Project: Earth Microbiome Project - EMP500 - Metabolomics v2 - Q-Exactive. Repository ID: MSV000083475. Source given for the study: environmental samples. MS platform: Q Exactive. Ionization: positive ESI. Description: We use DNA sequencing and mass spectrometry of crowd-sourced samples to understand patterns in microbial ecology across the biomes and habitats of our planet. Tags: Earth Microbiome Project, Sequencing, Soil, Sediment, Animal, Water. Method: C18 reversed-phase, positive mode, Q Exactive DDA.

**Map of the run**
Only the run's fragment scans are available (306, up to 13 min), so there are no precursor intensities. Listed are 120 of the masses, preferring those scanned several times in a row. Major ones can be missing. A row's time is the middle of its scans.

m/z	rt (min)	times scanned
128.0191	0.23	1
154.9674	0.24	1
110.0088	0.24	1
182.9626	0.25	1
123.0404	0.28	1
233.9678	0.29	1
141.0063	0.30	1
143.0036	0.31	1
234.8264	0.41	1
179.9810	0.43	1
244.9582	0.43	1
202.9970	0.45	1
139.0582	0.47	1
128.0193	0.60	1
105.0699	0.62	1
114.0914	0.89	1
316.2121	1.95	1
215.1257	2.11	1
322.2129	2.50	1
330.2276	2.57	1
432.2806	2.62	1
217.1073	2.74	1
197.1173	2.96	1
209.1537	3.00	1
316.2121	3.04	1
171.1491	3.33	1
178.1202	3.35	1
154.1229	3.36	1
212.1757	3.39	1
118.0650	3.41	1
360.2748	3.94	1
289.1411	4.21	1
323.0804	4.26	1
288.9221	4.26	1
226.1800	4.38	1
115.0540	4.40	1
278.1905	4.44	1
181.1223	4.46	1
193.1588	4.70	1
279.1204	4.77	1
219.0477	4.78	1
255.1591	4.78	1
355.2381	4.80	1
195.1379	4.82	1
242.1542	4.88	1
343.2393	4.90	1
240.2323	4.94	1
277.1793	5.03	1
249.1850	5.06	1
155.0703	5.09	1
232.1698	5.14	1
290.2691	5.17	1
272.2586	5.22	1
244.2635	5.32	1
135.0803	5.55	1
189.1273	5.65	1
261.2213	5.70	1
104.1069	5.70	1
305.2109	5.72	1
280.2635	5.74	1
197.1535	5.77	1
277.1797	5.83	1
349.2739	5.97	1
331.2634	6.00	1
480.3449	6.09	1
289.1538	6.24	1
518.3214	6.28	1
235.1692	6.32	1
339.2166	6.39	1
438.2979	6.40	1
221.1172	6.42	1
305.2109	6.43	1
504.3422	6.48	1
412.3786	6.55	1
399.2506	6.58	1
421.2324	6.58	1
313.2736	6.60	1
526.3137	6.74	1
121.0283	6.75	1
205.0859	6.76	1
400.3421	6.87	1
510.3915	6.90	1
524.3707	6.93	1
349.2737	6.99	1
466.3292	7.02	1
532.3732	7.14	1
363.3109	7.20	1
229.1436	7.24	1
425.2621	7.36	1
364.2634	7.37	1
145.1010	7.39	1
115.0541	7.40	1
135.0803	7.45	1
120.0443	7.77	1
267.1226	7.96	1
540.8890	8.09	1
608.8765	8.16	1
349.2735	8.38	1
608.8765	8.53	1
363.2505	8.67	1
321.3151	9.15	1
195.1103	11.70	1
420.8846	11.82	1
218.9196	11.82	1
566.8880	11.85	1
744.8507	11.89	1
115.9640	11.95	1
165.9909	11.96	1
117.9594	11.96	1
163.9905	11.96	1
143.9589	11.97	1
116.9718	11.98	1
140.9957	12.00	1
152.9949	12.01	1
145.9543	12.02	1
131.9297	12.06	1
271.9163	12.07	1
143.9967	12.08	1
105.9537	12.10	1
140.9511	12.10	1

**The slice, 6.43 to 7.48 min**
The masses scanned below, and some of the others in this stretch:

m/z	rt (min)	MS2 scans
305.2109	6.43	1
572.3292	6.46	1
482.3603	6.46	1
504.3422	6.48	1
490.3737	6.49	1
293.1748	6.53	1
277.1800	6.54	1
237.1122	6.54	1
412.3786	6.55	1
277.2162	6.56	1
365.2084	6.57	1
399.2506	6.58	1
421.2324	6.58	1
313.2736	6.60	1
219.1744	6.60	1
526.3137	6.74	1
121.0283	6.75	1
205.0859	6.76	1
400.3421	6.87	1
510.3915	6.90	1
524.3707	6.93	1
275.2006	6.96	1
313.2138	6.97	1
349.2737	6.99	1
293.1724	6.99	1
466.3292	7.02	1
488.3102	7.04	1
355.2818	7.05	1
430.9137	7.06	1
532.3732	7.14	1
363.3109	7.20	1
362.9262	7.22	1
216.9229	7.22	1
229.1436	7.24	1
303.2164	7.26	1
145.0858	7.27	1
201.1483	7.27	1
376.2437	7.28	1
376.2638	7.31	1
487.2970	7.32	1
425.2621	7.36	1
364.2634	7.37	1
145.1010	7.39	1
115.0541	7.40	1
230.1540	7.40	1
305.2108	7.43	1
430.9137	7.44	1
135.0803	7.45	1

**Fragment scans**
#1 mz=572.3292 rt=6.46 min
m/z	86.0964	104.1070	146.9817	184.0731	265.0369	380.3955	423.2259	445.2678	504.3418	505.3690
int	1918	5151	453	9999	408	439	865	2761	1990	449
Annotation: Fragments with one fitting formula: 104.1070 C5H14NO+, 86.0964 C5H12N+. Often a marker: 104.1070 (choline); isomers are possible. Formula: undetermined. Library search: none.

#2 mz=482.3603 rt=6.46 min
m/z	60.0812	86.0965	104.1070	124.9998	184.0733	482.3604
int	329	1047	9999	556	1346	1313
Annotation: LPC O-16:0, C24H52NO6P, [M+H]+ (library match).
Assigned peaks:
60.0812: C3H10N+
86.0965: C5H12N+
104.1070: C5H14NO+
124.9998: C2H6O4P+
184.0733: C5H15NO4P+
482.3604: C24H53NO6P+ precursor

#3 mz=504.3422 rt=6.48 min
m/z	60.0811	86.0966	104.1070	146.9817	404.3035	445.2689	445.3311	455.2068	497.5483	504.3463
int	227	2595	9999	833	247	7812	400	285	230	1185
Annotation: Elutes with scan 2, and together they fit one molecule, C24H52NO6P, as [M+H]+ there and [M+Na]+ here. A weak lead: LPC O-16:0, C24H52NO6P, [M+Na]+. (p = 0.64).
Assigned peaks:
86.0966: C5H12N+
104.1070: C5H14NO+
146.9817: C2H5NaO4P+
445.2689: C21H43NaO6P+
504.3463: C24H52NNaO6P+ precursor

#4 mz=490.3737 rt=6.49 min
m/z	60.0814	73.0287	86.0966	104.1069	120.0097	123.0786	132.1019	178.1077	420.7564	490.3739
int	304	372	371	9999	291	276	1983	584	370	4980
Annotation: [M+H]+ of C26H51NO7; probably LDGCC 16:0, CCCCCCCCCCCCCCCC(=O)OCC(O)COC(OCC[N+](C)(C)C)C(=O)[O-] or a near isomer. (p = 0.83).
Assigned peaks:
104.1069: C5H14NO+
132.1019: C6H14NO2+
178.1077: C7H16NO4+
490.3739: C26H52NO7+ precursor

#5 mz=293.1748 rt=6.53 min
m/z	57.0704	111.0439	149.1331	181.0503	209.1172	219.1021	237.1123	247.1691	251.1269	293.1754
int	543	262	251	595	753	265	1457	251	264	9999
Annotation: Likely formula C17H24O4 ([M+H]+, ion C17H25O4+). A better scan would help confirm this. (p = 0.78).
Assigned peaks:
57.0704: C4H9+
111.0439: C6H7O2+
149.1331: C11H17+
181.0503: C9H9O4+
209.1172: C12H17O3+
219.1021: C13H15O3+
237.1123: C13H17O4+
247.1691: C16H23O2+
251.1269: C14H19O4+
293.1754: C17H25O4+ precursor

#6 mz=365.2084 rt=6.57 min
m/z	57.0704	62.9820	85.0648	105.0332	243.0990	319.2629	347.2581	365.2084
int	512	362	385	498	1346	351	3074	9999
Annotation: Fragments with one fitting formula: 85.0648 C5H9O+, 57.0704 C4H9+. Formula: undetermined. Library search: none.

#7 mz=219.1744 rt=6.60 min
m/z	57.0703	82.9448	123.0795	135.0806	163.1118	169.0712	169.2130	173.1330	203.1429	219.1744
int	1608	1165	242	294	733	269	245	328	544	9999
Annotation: Ion formula C15H23O+; adduct and structure open. A better scan would help confirm this. (p = 0.98).
Assigned peaks:
57.0703: C4H9+
123.0795: C8H11O+
135.0806: C9H11O+
163.1118: C11H15O+
173.1330: C13H17+
203.1429: C14H19O+
219.1744: C15H23O+ precursor
Chance of each structure:
C=C1C=C(C(C)(C)C)C(=O)C(C(C)(C)C)=C1 as [M+H]+ 0.15
3,5-Di-tert-butyl-4-hydroxybenzyl alcohol, CC(C)(C)c1cc(CO)cc(C(C)(C)C)c1O as [M+H-H2O]+ 0.10
3,5-Di-tert-butylbenzaldehyde, CC(C)(C)c1cc(C=O)cc(C(C)(C)C)c1 as [M+H]+ 0.08
none of these 0.67

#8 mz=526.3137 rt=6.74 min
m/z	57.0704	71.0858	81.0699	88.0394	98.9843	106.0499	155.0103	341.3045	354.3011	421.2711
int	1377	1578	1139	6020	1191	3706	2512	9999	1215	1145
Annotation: A weak lead: LPS 18:0, C24H48NO9P, [M+H]+. (p = 0.69).
Assigned peaks:
57.0704: C4H9+
71.0858: C5H11+
81.0699: C6H9+
88.0394: C3H6NO2+
98.9843: H4O4P+
106.0499: C3H8NO3+
155.0103: C3H8O5P+
341.3045: C21H41O3+
354.3011: C21H40NO3+
421.2711: C21H42O6P+

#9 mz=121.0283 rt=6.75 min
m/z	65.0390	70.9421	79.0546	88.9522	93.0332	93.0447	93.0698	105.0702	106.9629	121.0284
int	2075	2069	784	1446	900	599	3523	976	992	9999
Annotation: Ion formula C7H5O2+; adduct and structure open.

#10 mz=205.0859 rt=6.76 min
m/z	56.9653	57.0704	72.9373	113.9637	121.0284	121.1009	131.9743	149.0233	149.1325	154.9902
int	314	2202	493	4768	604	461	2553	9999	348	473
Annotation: [M+H-H2O]+ of C12H14O4, probably Monobutyl phthalate, CCCCOC(=O)c1ccccc1C(=O)O. (p = 0.74).
Assigned peaks:
57.0704: C4H9+ (piece *CCCC)
121.0284: C7H5O2+ (piece *c1ccccc1C(=O)O)
121.1009: C9H13+
149.0233: C8H5O3+ (piece *C(=O)c1ccccc1C(=O)O)
Chance of each structure for C12H14O4 [M+H-H2O]+:
Monobutyl phthalate, CCCCOC(=O)c1ccccc1C(=O)O 0.74
none of these 0.26

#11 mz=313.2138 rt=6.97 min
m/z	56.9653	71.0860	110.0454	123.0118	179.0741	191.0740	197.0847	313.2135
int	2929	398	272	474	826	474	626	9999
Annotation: Best ion formula, uncertain: C19H30NaO2+. This ion alone may not settle the call.

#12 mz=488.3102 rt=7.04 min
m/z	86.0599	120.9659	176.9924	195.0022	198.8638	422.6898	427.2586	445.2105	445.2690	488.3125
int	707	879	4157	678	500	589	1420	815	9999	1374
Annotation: Probably LPE O-18:1, C23H48NO6P, as [M+Na]+. (p = 0.70).
Assigned peaks:
86.0599: C4H8NO+
176.9924: C3H7NaO5P+
195.0022: C3H9NaO6P+
427.2586: C21H41NaO5P+
445.2690: C21H43NaO6P+
488.3125: C23H48NNaO6P+ precursor

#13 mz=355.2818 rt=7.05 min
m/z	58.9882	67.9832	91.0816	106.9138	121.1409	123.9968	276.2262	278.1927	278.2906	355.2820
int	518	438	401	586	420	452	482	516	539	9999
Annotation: Ion formula C19H40NaO4+; adduct and structure open. This ion alone may not settle the call.

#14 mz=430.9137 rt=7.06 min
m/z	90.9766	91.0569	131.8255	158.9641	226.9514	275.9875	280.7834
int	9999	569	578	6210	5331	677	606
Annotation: Likely salt cluster ion. (p = 0.84)

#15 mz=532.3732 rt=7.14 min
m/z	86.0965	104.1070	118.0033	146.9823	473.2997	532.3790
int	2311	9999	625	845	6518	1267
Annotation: Probably LPC O-18:0, C26H56NO6P, as [M+Na]+. (p = 0.84).
Assigned peaks:
86.0965: C5H12N+
104.1070: C5H14NO+
146.9823: C2H5NaO4P+
473.2997: C23H47NaO6P+
532.3790: C26H56NNaO6P+ precursor

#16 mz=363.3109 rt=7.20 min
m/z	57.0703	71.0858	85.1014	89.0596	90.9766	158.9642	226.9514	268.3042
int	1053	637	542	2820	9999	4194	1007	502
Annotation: Best ion formula, uncertain: C20H43O5+. Much of the strong signal is not assigned to this ion.

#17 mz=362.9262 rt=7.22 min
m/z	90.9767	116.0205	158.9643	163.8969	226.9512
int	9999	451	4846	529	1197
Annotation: Likely salt cluster ion. (p = 0.94)

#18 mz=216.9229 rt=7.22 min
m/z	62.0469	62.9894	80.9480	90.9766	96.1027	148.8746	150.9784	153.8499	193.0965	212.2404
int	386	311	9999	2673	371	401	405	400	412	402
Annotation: Likely inorganic or metal-containing ion. (p = 0.65)

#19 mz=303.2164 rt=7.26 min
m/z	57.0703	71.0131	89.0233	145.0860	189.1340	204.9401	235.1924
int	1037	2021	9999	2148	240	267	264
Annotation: Tentatively dibutyl 2-butoxybutanedioate, CCCCOC(=O)CC(OCCCC)C(=O)OCCCC (C16H30O5, [M+H]+). (p = 0.60).
Assigned peaks:
57.0703: C4H9+
71.0131: C3H3O2+
89.0233: C3H5O3+
145.0860: C7H13O3+
Chance of each structure for C16H30O5 [M+H]+:
dibutyl 2-butoxybutanedioate, CCCCOC(=O)CC(OCCCC)C(=O)OCCCC 0.60
bis(2-methylpropyl) 2-(2-methylpropoxy)butanedioate, CC(C)COC(=O)CC(OCC(C)C)C(=O)OCC(C)C 0.09
none of these 0.31

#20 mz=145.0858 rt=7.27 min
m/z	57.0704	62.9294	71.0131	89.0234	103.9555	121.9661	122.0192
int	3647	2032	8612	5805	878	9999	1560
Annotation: Likely formula C7H12O3 ([M+H]+, ion C7H13O3+). (p = 0.99).
Assigned peaks:
57.0704: C4H9+
71.0131: C3H3O2+
89.0234: C3H5O3+
Chance of each structure for C7H12O3 [M+H]+:
butyl 3-oxopropanoate, CCCCOC(=O)CC=O 0.45
none of these 0.55

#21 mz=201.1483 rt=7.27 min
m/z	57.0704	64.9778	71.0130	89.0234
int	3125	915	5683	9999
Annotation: Likely formula C11H20O3 ([M+H]+, ion C11H21O3+). (p = 0.88).
Assigned peaks:
57.0704: C4H9+
71.0130: C3H3O2+
89.0234: C3H5O3+
Chance of each structure for C11H20O3 [M+H]+:
octyl 3-oxopropanoate, CCCCCCCCOC(=O)CC=O 0.11
butyl 3-butoxyprop-2-enoate, CCCCOC=CC(=O)OCCCC 0.09
none of these 0.80

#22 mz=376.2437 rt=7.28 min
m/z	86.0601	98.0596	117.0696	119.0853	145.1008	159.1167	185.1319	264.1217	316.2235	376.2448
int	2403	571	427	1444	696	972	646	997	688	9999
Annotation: Losses from the precursor: C2H4O2 to 316.2235. Fragments with one fitting formula: 159.1167 C12H15+, 145.1008 C11H13+, 119.0853 C9H11+, 117.0696 C9H9+, 86.0601 C4H8NO+. Formula: undetermined. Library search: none.

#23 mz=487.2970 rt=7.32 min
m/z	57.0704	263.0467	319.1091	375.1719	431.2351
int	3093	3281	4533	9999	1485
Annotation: Tentatively CC(C)(C)c1cc2c(c(C(C)(C)C)c1)OP(=O)(O)Oc1c(cc(C(C)(C)C)cc1C(C)(C)C)C2 (C29H43O4P, [M+H]+). (p = 0.54). Likely class: Organic phosphoric acids and derivatives.
Assigned peaks:
57.0704: C4H9+
263.0467: C13H12O4P+
319.1091: C17H20O4P+
375.1719: C21H28O4P+
431.2351: C25H36O4P+
Chance of each structure for C29H43O4P [M+H]+:
CC(C)(C)c1cc2c(c(C(C)(C)C)c1)OP(=O)(O)Oc1c(cc(C(C)(C)C)cc1C(C)(C)C)C2 0.54
CC(C)(C)c1ccc2c(C(C)(C)C)c1Cc1c(C(C)(C)C)ccc(c1C(C)(C)C)OP(=O)(O)O2 0.04
COP1(=O)Oc2c(cc(C(C)(C)C)cc2C(C)(C)C)-c2cc(C(C)(C)C)cc(C(C)(C)C)c2O1 0.04
CC(C)(C)c1cc2c(c(C(C)(C)C)c1)Cc1c(cc(C(C)(C)C)cc1C(C)(C)C)OP(=O)(O)O2 0.04
none of these 0.34

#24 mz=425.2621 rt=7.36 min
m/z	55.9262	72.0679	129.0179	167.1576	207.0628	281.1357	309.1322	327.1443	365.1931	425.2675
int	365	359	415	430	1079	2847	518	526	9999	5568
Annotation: Formula candidates: C20H38N2NaO6+ 0.10. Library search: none.

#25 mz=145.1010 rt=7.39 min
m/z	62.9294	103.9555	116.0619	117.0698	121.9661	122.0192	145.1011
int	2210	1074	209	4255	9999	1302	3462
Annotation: Ion formula C11H13+; adduct and structure open. A better scan would help confirm this. Much of the strong signal is not assigned to this ion.

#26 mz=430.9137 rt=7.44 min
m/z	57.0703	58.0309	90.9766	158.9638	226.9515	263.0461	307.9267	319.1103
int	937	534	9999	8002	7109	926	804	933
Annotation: Likely salt cluster ion. (p = 0.84)

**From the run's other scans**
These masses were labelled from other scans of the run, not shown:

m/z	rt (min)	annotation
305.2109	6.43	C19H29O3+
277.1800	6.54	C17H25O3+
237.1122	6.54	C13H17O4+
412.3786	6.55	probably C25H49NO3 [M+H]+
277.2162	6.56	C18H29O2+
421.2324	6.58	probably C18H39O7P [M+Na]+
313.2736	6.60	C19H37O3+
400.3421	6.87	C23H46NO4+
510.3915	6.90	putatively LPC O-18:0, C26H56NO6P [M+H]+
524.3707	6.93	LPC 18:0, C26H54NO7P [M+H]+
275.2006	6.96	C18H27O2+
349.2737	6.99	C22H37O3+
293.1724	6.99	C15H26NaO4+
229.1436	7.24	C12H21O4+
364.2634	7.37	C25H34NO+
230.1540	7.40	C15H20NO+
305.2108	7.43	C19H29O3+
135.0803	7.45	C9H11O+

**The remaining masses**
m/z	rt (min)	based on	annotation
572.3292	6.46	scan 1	unknown
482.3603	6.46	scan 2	putatively LPC O-16:0, C24H52NO6P [M+H]+
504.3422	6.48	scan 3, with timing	probably [M+Na]+ of the molecule that gives 482.3603 (putatively LPC O-16:0)
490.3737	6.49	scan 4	likely LDGCC 16:0 or an isomer, C26H51NO7 [M+H]+
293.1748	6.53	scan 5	probably C17H24O4 [M+H]+
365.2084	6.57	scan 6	unknown
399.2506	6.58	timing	probably [M+H]+ of the molecule that gives 421.2324 (C18H39O7P)
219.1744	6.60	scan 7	probably C15H23O+
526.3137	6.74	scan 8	tentatively LPS 18:0, C24H48NO9P [M+H]+
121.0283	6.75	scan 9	probably C7H5O2+
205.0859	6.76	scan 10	likely Monobutyl phthalate, C12H14O4 [M+H-H2O]+, usually a lab contaminant
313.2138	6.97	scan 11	tentatively C19H30NaO2+
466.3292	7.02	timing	probably [M+H]+ of the molecule that gives 488.3102 (likely LPE O-18:1)
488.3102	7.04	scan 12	likely LPE O-18:1, C23H48NO6P [M+Na]+
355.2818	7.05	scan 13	probably C19H40NaO4+
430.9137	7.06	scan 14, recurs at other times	probably a salt cluster ion (perhaps background, or a peak's tail)
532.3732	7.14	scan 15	likely LPC O-18:0, C26H56NO6P [M+Na]+
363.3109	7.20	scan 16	tentatively C20H43O5+ (the spectrum may be mixed)
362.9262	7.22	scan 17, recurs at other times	probably a salt cluster ion (perhaps background, or a peak's tail)
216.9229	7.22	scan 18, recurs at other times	probably an inorganic or metal-containing ion (perhaps background, or a peak's tail)
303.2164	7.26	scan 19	tentatively dibutyl 2-butoxybutanedioate, C16H30O5 [M+H]+, usually a lab contaminant
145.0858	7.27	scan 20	probably C7H12O3 [M+H]+
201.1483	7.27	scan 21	probably C11H20O3 [M+H]+
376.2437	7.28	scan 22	unknown
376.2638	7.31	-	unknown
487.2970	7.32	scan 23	tentatively CC(C)(C)c1cc2c(c(C(C)(C)C)c1)OP(=O)(O)Oc1c(cc(C(C)(C)C)cc1C(C)(C)C)C2, C29H43O4P [M+H]+, usually a lab contaminant
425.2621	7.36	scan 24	unknown
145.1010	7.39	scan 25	probably C11H13+ (the spectrum may be mixed)
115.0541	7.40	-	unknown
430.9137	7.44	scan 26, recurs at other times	probably a salt cluster ion (perhaps background, or a peak's tail)

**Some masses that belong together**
- At 6.46 min, 2 masses probably come from one molecule, putatively LPC O-16:0 (C24H52NO6P): 482.3603 [M+H]+ and 504.3422 [M+Na]+.
- At 6.58 min, 2 masses probably come from one molecule, C18H39O7P: 421.2324 [M+Na]+ and 399.2506 [M+H]+.
- At 7.04 min, 2 masses probably come from one molecule, likely LPE O-18:1 (C23H48NO6P): 488.3102 [M+Na]+ and 466.3292 [M+H]+.